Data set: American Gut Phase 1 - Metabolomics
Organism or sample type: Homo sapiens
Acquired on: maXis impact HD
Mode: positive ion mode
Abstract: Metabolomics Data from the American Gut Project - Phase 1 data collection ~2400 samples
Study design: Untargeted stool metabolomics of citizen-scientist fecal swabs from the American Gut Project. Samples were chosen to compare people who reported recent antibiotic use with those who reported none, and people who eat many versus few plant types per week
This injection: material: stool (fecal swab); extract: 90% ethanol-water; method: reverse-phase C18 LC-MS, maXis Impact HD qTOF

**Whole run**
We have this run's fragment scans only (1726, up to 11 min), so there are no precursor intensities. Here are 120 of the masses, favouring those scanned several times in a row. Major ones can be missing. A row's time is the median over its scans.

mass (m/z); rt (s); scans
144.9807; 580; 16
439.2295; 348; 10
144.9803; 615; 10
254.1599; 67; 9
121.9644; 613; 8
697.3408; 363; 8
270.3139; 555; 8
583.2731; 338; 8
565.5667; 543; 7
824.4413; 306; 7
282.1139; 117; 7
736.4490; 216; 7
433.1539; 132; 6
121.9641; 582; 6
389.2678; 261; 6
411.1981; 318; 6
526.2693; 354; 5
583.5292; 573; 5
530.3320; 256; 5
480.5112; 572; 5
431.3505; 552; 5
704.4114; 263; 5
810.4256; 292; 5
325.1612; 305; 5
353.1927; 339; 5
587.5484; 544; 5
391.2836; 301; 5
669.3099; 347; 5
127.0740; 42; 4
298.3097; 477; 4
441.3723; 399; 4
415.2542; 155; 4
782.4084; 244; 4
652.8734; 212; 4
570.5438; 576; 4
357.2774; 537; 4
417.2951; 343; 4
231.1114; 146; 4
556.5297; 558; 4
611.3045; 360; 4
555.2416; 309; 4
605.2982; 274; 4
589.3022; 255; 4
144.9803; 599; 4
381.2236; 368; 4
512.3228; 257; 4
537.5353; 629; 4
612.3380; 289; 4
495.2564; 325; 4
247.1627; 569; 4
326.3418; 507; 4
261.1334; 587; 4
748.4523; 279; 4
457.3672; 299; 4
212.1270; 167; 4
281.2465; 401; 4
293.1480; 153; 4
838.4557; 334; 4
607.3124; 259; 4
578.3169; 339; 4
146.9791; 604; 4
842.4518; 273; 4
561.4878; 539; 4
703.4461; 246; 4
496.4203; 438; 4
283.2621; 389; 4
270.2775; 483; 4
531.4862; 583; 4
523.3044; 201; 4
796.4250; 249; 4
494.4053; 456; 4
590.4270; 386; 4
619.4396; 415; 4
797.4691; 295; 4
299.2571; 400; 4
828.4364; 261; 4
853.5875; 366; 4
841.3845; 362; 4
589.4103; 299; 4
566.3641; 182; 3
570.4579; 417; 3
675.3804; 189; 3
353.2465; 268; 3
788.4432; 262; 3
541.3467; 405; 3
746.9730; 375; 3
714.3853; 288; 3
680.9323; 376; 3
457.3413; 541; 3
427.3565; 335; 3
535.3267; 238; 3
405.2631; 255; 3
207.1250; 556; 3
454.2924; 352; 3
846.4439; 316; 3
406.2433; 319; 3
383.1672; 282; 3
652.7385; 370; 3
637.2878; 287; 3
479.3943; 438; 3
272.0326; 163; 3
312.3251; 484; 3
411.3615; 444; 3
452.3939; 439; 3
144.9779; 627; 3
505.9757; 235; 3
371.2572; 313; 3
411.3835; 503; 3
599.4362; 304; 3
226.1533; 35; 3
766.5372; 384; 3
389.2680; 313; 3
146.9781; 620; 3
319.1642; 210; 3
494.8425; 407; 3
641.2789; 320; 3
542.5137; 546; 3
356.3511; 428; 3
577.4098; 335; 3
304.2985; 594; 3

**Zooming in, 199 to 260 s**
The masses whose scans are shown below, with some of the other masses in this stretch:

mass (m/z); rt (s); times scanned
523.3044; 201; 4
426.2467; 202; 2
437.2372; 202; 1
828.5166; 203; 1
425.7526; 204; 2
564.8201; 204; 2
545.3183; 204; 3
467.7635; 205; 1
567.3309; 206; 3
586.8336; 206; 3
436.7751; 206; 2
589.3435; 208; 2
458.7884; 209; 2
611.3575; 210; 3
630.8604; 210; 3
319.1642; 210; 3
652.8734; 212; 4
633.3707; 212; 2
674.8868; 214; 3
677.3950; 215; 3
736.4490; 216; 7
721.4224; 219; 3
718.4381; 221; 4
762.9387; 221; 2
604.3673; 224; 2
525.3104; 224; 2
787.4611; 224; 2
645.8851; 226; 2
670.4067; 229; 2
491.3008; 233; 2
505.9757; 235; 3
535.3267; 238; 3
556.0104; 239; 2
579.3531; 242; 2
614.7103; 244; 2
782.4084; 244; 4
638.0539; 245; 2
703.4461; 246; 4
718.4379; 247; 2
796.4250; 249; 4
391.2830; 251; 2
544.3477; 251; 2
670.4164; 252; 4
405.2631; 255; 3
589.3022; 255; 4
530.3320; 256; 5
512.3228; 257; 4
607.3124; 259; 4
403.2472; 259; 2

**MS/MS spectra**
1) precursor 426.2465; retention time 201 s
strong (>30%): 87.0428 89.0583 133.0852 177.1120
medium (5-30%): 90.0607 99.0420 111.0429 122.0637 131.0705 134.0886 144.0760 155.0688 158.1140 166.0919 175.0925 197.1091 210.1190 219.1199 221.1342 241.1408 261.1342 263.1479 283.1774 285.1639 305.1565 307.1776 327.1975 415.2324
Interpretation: By mass alone: 144.0760 C5H10N3O2+, 131.0705 C6H11O3+.

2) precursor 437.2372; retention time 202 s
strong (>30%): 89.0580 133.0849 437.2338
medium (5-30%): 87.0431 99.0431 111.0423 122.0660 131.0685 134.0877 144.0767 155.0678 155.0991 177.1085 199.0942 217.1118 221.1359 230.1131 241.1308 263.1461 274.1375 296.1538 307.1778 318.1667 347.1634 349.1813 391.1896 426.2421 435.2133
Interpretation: Best ion formula, uncertain: C18H38NaO10+. This scan alone may not settle the call.

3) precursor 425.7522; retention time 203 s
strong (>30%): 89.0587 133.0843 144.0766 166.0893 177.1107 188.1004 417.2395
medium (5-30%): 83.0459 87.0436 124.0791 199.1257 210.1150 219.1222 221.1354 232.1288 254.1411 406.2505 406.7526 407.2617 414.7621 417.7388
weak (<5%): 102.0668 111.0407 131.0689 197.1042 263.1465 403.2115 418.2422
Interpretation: By mass alone: 89.0587 C4H9O2+, 87.0436 C4H7O2+. Possible markers: 89.0587 (polyethylene glycol unit).

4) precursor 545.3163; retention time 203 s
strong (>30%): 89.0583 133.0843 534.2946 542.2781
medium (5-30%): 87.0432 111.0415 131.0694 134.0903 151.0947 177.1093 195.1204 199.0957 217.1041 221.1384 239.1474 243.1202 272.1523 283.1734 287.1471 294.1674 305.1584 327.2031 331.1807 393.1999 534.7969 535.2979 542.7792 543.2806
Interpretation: Best ion formula, uncertain: C24H49O13+. This scan alone may not settle the call.

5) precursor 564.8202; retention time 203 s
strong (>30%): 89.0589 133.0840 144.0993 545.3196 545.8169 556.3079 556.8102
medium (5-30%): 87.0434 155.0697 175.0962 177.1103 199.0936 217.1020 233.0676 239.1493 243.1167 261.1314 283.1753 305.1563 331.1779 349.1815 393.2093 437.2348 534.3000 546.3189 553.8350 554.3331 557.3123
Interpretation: By mass alone: 89.0589 C4H9O2+, 87.0434 C4H7O2+. Possible markers: 89.0589 (polyethylene glycol unit).

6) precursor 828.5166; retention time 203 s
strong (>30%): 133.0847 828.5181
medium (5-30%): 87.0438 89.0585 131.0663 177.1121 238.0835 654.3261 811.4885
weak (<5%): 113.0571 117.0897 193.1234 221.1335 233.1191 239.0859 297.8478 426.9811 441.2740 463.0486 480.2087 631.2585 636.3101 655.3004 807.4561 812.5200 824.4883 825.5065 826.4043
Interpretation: [M+NH4]+ of C36H74O19, probably OCCOCCOCCOCCOCCOCCOCCOCCOCCOCCOCCOCCOCCOCCOCCOCCOCCOCCO.
Peaks:
- 87.0438 C4H7O2+
- 133.0847 C6H13O3+ from *CCOCCOCCO
- 238.0835 C12H14O5+•
- 811.4885 C36H75O19+
- 828.5181 C36H78NO19+ precursor
Chance of each structure for C36H74O19 [M+NH4]+:
- OCCOCCOCCOCCOCCOCCOCCOCCOCCOCCOCCOCCOCCOCCOCCOCCOCCOCCO (71%)
- not listed (29%)

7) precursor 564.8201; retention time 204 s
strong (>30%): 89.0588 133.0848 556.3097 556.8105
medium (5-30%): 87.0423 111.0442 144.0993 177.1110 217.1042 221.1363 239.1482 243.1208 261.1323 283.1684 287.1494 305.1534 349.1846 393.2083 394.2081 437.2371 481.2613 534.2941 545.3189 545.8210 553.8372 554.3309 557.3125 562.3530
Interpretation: By mass alone: 111.0442 C6H7O2+, 89.0588 C4H9O2+. Possible markers: 89.0588 (polyethylene glycol unit).

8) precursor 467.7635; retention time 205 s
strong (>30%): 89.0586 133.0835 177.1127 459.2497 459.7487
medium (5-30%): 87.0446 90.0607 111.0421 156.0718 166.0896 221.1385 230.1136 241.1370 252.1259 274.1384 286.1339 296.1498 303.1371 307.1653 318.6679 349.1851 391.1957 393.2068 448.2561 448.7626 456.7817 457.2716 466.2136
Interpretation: By mass alone: 89.0586 C4H9O2+, 87.0446 C4H7O2+. Possible markers: 89.0586 (polyethylene glycol unit).

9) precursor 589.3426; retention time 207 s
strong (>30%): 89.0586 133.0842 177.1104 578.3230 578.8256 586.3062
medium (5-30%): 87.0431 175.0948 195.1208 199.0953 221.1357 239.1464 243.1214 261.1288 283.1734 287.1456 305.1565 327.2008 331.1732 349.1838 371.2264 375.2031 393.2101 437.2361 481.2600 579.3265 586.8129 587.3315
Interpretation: Best ion formula, uncertain: C26H53O14+. This scan alone may not settle the call.

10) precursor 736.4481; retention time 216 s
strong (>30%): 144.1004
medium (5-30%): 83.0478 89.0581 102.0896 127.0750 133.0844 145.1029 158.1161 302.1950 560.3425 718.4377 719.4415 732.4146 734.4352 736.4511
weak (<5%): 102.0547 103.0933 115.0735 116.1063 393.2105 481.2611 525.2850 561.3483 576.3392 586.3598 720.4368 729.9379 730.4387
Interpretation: Neutral losses: H2O to 718.4377.

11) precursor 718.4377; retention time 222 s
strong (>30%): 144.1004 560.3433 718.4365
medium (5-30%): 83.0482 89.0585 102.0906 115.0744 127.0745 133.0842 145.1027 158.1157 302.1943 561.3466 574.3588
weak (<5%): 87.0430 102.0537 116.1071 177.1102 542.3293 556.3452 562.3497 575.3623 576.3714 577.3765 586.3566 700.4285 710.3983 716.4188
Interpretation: Ion C36H64NO13+, likely [M+H]+ of C36H63NO13; structure open.

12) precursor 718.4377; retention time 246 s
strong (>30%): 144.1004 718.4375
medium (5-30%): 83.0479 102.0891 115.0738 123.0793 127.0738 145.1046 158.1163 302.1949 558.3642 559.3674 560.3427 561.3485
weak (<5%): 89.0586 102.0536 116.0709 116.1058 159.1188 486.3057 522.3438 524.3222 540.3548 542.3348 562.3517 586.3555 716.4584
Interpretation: Ion C36H64NO13+, likely [M+H]+ of C36H63NO13; structure open.

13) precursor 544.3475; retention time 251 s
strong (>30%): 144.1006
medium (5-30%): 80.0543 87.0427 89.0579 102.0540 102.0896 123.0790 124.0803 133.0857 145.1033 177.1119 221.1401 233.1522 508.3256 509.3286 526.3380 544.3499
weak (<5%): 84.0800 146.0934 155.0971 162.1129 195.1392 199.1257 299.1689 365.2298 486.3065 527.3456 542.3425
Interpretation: Neutral losses: H2O to 526.3380, 2 H2O to 508.3256. By mass alone: 102.0540 C4H8NO2+.

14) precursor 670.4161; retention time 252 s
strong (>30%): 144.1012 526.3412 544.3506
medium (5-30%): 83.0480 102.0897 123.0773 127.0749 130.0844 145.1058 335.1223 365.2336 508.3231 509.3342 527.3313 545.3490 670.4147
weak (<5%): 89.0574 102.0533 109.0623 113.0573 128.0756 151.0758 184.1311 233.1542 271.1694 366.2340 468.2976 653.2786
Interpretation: Ion formula C35H60NO11+; adduct and structure open. Class: Organooxygen compounds.
Peaks:
- 83.0480 C5H7O+
- 127.0749 C7H11O2+
- 144.1012 C7H14NO2+
- 545.3490 C32H49O7+
- 670.4147 C35H60NO11+ precursor

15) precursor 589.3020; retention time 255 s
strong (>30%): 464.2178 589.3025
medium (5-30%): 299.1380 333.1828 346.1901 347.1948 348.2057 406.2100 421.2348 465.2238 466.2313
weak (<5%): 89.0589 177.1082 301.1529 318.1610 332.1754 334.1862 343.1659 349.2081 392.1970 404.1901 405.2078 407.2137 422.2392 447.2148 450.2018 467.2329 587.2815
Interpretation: Ion C33H41N4O6+, likely [M+H]+ of C33H40N4O6; structure open. Class: Tetrapyrroles and derivatives.
Peaks:
- 299.1380 C17H19N2O3+
- 301.1529 C17H21N2O3+
- 332.1754 C21H22N3O+
- 343.1659 C19H23N2O4+
- 346.1901 C22H24N3O+
- 348.2057 C22H26N3O+
- 392.1970 C23H26N3O3+
- 406.2100 C24H28N3O3+
- 447.2148 C28H31O5+
- 450.2018 C25H28N3O5+
- 464.2178 C26H30N3O5+
- 465.2238 C28H33O6+
- 466.2313 C26H32N3O5+
- 589.3025 C33H41N4O6+ precursor
Chance of each structure for C33H40N4O6 [M+H]+:
- CC=C1C(=CC2=NC(=Cc3[nH]c(CC4NC(=O)C(CC)=C4C)c(C)c3CCC(=O)O)C(CCC(=O)O)=C2C)NC(=O)C1C (in silico) (13%)
- not listed (87%)

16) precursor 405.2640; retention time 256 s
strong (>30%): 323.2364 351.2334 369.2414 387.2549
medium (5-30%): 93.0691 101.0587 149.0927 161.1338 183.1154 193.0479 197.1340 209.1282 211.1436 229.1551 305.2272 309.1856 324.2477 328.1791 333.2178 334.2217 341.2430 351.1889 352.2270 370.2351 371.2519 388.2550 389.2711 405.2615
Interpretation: Ion formula C24H37O5+; adduct and structure open. This scan alone may not settle the call.

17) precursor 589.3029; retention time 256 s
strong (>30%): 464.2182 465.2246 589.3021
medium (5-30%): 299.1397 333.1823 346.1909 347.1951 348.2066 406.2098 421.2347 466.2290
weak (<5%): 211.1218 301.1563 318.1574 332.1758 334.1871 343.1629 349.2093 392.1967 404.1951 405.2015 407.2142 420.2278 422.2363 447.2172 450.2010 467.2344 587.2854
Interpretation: Ion C33H41N4O6+, likely [M+H]+ of C33H40N4O6; structure open. Class: Tetrapyrroles and derivatives.
Peaks:
- 211.1218 C14H15N2+
- 299.1397 C17H19N2O3+
- 332.1758 C21H22N3O+
- 346.1909 C22H24N3O+
- 348.2066 C22H26N3O+
- 392.1967 C23H26N3O3+
- 404.1951 C24H26N3O3+
- 405.2015 C21H29N2O6+
- 406.2098 C24H28N3O3+
- 447.2172 C28H31O5+
- 465.2246 C28H33O6+
- 589.3021 C33H41N4O6+ precursor
Chance of each structure for C33H40N4O6 [M+H]+:
- CC=C1C(=CC2=NC(=Cc3[nH]c(CC4NC(=O)C(CC)=C4C)c(C)c3CCC(=O)O)C(CCC(=O)O)=C2C)NC(=O)C1C (in silico) (13%)
- not listed (87%)

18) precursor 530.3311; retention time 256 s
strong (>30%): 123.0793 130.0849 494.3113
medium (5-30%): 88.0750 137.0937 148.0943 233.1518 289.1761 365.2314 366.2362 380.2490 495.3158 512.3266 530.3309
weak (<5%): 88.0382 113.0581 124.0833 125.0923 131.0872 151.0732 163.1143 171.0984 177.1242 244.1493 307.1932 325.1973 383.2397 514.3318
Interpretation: Neutral losses: 2 H2O to 494.3113. By mass alone: 88.0750 C4H10NO+.

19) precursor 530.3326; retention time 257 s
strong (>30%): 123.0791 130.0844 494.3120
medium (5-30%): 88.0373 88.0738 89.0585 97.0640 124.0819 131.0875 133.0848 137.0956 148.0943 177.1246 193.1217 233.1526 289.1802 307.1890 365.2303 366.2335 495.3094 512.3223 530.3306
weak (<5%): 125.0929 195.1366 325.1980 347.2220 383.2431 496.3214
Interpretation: Ion C27H48NO9+, likely [M+H]+ of C27H47NO9; structure open.

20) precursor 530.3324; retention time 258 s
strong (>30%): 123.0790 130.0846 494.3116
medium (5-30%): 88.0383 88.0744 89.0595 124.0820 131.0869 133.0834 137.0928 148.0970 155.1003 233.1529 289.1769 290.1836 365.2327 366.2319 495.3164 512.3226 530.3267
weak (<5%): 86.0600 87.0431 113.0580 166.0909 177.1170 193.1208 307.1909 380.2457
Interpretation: Neutral losses: 2 H2O to 494.3116. By mass alone: 148.0970 C6H14NO3+, 89.0595 C4H9O2+, 88.0383 C3H6NO2+.

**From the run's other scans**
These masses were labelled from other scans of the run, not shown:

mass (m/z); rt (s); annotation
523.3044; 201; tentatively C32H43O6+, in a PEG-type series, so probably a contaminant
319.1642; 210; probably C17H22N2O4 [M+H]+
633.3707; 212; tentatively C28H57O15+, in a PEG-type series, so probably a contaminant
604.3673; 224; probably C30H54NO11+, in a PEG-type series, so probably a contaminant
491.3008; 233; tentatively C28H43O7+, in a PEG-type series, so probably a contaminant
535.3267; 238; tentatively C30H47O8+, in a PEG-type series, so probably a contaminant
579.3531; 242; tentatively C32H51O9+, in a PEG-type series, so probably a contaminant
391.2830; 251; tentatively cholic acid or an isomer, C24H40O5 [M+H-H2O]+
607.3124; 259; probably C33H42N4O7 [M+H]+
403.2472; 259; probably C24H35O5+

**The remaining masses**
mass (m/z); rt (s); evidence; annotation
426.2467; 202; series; probably an ethoxylated polymer, in a series with steps of C2H4O
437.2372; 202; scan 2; tentatively C18H38NaO10+
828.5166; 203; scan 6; likely OCCOCCOCCOCCOCCOCCOCCOCCOCCOCCOCCOCCOCCOCCOCCOCCOCCOCCO, C36H74O19 [M+NH4]+, usually a lab contaminant
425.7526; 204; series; probably an ethoxylated polymer, in a series with steps of C2H4O
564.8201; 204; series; probably an ethoxylated polymer, in a series with steps of C2H4O
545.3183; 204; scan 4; tentatively C24H49O13+, in a PEG-type series, so probably a contaminant
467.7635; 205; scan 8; unknown
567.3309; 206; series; probably an ethoxylated polymer, in a series with steps of C2H4O
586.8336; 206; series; probably an ethoxylated polymer, in a series with steps of C2H4O
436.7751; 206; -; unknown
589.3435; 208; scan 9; tentatively C26H53O14+, in a PEG-type series, so probably a contaminant
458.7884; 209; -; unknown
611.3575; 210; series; probably an ethoxylated polymer, in a series with steps of C2H4O
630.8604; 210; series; probably an ethoxylated polymer, in a series with steps of C2H4O
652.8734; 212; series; probably an ethoxylated polymer, in a series with steps of C2H4O
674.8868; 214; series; probably an ethoxylated polymer, in a series with steps of C2H4O
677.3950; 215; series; probably an ethoxylated polymer, in a series with steps of C2H4O
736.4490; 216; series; probably an ethoxylated polymer, in a series with steps of C2H4O
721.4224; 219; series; probably an ethoxylated polymer, in a series with steps of C2H4O
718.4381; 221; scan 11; probably C36H63NO13 [M+H]+
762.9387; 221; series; probably an ethoxylated polymer, in a series with steps of C2H4O
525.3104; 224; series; probably an ethoxylated polymer, in a series with steps of C2H4O
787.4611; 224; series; probably an ethoxylated polymer, in a series with steps of C2H4O
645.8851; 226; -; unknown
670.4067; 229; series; probably an ethoxylated polymer, in a series with steps of C2H4O
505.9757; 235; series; probably an ethoxylated polymer, in a series with steps of C2H4O
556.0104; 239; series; probably an ethoxylated polymer, in a series with steps of C2H4O
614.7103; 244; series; probably an ethoxylated polymer, in a series with steps of C2H4O
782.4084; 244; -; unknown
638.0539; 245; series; probably an ethoxylated polymer, in a series with steps of C2H4O
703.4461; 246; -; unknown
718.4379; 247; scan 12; probably C36H63NO13 [M+H]+
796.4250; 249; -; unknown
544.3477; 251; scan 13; unknown
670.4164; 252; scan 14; C35H60NO11+
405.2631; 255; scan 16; probably C24H37O5+
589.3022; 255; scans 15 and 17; probably C33H40N4O6 [M+H]+
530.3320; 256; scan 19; probably C27H47NO9 [M+H]+
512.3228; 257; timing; probably [M+H-H2O]+ of the molecule that gives 530.3320 (C27H47NO9)

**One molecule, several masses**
- At 256 s, 2 masses probably come from one molecule, C27H47NO9: 530.3320 [M+H]+ and 512.3228 [M+H-H2O]+.